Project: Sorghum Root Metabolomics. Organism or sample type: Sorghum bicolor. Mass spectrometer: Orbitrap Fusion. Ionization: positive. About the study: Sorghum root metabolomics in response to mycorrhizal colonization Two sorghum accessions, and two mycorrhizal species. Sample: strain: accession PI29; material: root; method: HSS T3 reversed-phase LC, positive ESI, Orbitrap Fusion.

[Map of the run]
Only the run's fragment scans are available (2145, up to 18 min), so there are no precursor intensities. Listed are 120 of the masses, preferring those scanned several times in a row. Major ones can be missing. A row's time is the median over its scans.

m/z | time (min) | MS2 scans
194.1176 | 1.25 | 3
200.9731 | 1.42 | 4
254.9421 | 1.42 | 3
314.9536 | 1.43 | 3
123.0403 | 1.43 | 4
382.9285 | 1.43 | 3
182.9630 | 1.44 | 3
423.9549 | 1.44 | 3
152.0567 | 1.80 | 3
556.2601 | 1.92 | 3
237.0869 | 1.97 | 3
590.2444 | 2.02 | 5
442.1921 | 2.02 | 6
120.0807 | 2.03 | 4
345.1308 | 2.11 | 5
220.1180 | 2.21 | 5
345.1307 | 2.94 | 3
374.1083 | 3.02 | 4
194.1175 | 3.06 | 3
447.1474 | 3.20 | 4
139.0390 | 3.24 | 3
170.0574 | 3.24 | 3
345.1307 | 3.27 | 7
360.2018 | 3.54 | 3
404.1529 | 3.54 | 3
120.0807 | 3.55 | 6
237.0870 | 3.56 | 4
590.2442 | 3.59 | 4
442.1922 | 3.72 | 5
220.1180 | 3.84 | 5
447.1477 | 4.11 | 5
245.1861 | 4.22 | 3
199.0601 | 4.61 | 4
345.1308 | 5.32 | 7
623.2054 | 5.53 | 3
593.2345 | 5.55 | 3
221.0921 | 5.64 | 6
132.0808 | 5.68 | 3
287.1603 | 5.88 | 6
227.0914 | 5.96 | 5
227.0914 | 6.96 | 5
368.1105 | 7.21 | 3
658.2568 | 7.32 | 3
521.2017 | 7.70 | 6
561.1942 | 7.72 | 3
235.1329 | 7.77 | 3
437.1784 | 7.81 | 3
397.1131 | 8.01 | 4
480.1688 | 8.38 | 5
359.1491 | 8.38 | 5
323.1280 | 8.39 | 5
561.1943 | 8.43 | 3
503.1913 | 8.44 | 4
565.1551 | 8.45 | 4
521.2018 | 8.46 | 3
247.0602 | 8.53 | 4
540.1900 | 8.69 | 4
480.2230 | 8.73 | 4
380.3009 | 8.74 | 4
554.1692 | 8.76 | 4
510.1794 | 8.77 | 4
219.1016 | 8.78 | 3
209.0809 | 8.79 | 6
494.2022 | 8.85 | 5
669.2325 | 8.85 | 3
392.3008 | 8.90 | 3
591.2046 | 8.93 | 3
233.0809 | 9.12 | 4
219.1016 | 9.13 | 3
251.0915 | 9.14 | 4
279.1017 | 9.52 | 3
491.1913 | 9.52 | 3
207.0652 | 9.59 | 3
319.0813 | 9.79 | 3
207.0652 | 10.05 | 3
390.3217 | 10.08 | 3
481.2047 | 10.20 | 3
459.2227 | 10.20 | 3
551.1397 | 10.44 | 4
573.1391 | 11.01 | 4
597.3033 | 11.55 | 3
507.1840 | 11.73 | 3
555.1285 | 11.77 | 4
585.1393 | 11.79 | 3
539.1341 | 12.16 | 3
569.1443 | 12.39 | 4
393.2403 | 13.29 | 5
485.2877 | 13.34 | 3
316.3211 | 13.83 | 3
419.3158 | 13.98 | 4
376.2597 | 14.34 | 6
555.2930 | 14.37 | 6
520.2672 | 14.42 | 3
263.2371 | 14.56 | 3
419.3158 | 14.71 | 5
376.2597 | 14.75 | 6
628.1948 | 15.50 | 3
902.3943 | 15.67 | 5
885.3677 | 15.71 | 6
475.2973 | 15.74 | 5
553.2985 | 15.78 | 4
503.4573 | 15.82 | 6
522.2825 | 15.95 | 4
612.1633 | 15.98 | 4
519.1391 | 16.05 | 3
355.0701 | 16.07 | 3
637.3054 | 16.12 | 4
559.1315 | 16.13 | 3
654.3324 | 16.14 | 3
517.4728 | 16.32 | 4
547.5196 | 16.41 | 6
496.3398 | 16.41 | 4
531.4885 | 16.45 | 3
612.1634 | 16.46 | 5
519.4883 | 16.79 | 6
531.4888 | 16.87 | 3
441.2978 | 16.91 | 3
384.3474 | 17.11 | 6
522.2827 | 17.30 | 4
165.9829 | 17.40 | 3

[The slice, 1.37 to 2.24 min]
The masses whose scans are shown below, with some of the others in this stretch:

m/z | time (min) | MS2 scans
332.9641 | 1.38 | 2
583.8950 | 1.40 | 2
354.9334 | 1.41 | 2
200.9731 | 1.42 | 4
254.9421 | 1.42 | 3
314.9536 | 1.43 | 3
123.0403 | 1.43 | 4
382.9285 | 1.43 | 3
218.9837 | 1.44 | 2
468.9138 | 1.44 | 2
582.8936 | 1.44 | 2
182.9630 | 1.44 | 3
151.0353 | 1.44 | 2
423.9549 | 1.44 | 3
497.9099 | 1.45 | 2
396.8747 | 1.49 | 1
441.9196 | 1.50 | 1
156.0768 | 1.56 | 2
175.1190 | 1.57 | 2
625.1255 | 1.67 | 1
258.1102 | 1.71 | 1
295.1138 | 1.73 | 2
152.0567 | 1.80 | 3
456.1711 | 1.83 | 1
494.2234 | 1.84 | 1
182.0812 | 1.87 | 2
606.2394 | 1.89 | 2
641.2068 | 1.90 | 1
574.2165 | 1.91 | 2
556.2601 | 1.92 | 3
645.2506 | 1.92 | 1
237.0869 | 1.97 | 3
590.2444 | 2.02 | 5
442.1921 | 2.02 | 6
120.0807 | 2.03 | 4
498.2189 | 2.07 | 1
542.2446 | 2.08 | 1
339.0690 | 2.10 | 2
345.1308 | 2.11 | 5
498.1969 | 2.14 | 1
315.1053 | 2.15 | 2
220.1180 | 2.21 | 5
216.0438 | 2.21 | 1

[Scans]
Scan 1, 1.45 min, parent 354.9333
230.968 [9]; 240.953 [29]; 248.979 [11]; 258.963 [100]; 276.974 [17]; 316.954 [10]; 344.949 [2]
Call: Reads as inorganic or metal-containing ion.

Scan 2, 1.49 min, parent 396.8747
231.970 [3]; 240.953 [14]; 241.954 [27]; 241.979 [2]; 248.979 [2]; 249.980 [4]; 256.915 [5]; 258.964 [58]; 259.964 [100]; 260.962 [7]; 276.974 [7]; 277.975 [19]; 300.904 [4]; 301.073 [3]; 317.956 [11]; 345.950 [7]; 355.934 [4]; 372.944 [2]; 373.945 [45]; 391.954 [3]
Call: Reads as inorganic or metal-containing ion.

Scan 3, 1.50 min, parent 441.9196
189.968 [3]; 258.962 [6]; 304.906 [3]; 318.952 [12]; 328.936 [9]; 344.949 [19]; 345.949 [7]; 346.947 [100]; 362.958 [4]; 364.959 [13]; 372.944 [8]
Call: Reads as inorganic or metal-containing ion.

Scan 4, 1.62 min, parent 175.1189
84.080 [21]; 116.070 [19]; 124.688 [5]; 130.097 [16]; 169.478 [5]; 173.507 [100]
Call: Ion formula C6H15N4O2+; adduct and structure open. Much of the strong signal is not assigned to this ion.

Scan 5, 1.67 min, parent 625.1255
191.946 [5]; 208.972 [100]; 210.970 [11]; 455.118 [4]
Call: Reads as inorganic or metal-containing ion.

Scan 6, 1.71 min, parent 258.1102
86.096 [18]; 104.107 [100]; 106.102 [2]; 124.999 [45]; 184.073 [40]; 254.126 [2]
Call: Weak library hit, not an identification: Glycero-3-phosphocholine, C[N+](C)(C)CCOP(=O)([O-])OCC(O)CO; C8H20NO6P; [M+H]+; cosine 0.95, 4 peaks. Candidate ion formulas, none certain: C8H21NO6P+ 0.75; C10H21KNO4+ 0.18. Assuming C8H21NO6P+: assigned ions: 184.073 C5H15NO4P+, 124.999 C2H6O4P+, 104.107 C5H14NO+, 86.096 C5H12N+.

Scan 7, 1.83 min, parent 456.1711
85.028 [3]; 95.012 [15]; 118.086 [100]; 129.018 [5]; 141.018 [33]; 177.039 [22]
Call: Ion formula probably C17H30NO13+.
Peak formulas, by exact mass: 177.039 C6H9O6+; 141.018 C6H5O4+; 129.018 C5H5O4+; 118.086 C5H12NO2+; 95.012 C5H3O2+

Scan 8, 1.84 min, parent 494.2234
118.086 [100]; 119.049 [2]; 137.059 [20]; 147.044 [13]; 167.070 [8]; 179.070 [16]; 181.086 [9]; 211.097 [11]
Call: Ion formula probably C21H36NO12+.
Peak formulas, by exact mass: 211.097 C11H15O4+; 181.086 C10H13O3+; 179.070 C10H11O3+; 167.070 C9H11O3+; 147.044 C9H7O2+; 137.059 C8H9O2+

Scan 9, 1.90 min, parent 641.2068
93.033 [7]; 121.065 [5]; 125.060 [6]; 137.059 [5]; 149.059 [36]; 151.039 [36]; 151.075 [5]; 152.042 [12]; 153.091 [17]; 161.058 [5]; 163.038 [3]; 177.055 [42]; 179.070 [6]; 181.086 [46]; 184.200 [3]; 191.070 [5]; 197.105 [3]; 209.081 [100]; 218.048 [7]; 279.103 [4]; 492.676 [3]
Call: Likely formula C29H36O16 ([M+H]+, ion C29H37O16+).
Peak formulas, by exact mass: 209.081 C11H13O4+; 191.070 C11H11O3+; 181.086 C10H13O3+; 179.070 C10H11O3+; 177.055 C10H9O3+; 153.091 C9H13O2+; 151.075 C9H11O2+; 151.039 C8H7O3+; 149.059 C9H9O2+; 137.059 C8H9O2+; 125.060 C7H9O2+; 121.065 C8H9O+; 93.033 C6H5O+

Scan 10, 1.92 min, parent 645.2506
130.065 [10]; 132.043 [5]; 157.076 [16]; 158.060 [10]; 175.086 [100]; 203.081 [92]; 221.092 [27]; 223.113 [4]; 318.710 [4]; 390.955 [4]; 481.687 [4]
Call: By mass alone: 157.076 C10H9N2+, 130.065 C9H8N+.

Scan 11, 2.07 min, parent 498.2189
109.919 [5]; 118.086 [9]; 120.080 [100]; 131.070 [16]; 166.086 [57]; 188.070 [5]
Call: Candidate ion formulas, none certain: C20H36NO13+ 0.53; C31H33NO3P+ 0.10; C21H40NO8S2+ 0.09. Assuming C20H36NO13+: peaks explained: 188.070 C11H10NO2+, 166.086 C9H12NO2+, 131.070 C6H11O3+.

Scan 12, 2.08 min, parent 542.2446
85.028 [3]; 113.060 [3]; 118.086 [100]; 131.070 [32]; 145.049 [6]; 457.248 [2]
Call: Ion formula probably C22H40NO14+.
Peak formulas, by exact mass: 145.049 C6H9O4+; 131.070 C6H11O3+; 118.086 C5H12NO2+

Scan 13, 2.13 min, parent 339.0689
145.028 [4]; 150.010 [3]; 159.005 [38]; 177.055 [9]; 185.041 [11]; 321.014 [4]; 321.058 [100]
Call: Likely formula C13H16O9 ([M+Na]+, ion C13H16NaO9+).
Peak formulas, by exact mass: 321.058 C13H14NaO8+ (loss of H2O); 185.041 C6H10NaO5+ (loss of C7H6O4); 177.055 C10H9O3+ (loss of C3H7NaO6); 159.005 C7H4NaO3+ (loss of C6H12O6)

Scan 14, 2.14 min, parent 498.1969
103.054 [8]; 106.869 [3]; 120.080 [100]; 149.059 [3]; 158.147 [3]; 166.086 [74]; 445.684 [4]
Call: Ion formula C23H32NO11+; adduct and structure open.
Peak formulas, by exact mass: 166.086 C9H12NO2+; 120.080 C8H10N+; 103.054 C8H7+

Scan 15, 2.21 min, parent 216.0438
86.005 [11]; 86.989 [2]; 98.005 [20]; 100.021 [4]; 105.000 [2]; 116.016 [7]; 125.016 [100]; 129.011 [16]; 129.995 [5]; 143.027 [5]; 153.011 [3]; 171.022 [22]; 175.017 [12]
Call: Likely formula C7H9N3O3S ([M+H]+, ion C7H10N3O3S+).
Peak formulas, by exact mass: 175.017 C5H7N2O3S+ (loss of C2H3N); 171.022 C6H7N2O2S+ (loss of CH3NO); 143.027 C5H7N2OS+ (loss of C2H3NO2); 129.995 C4H4NO2S+ (loss of C3H6N2O); 129.011 C4H5N2OS+ (loss of C3H5NO2); 125.016 C5H5N2S+ (loss of C2H5NO3); 116.016 C4H6NOS+ (loss of C3H4N2O2); 98.005 C4H4NS+ (loss of C3H6N2O3); 86.005 C3H4NS+ (loss of C4H6N2O3)
Chance of each structure for C7H9N3O3S [M+H]+: 6% 2-(2-acetamido-1,3-thiazol-4-yl)-2-aminoacetic acid, CC(=O)Nc1nc(C(N)C(=O)O)cs1; 6% NC(=O)CNc1nc(CC(=O)O)cs1; 88% not listed

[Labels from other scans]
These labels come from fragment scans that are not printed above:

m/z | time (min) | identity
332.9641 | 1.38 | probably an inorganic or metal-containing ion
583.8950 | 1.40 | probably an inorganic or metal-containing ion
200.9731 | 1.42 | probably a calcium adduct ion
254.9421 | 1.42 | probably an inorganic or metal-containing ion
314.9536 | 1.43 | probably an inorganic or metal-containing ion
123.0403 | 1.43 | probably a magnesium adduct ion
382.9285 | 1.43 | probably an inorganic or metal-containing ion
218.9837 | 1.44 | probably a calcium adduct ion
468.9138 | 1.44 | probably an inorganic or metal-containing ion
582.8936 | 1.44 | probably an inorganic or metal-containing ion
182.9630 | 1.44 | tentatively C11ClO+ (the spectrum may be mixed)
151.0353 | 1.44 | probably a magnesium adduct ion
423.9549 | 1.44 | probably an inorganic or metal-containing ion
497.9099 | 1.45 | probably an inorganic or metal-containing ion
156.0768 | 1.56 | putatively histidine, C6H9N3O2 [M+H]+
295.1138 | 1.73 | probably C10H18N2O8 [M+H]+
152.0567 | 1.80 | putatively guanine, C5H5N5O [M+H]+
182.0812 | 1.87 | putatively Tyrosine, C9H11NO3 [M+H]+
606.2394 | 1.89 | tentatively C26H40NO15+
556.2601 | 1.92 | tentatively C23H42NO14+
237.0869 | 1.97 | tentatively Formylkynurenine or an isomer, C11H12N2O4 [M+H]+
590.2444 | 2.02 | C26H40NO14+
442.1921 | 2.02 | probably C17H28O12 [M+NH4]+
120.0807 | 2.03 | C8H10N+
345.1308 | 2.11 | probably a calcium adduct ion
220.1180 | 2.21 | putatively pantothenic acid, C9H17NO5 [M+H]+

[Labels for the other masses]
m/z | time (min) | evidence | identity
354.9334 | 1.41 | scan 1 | probably an inorganic or metal-containing ion
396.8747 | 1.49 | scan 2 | probably an inorganic or metal-containing ion
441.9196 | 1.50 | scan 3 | probably an inorganic or metal-containing ion
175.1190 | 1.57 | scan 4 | probably C6H15N4O2+ (the spectrum may be mixed)
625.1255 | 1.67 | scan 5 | probably an inorganic or metal-containing ion
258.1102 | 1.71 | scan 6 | unassigned
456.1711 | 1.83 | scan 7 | tentatively C17H30NO13+
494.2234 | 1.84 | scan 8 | tentatively C21H36NO12+
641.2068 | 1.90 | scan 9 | probably C29H36O16 [M+H]+
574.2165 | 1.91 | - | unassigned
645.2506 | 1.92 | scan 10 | unassigned
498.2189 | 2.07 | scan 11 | unassigned
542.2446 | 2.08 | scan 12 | tentatively C22H40NO14+
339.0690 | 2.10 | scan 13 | probably C13H16O9 [M+Na]+
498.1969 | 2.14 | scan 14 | C23H32NO11+
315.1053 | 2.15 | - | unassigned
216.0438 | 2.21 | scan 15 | probably C7H9N3O3S [M+H]+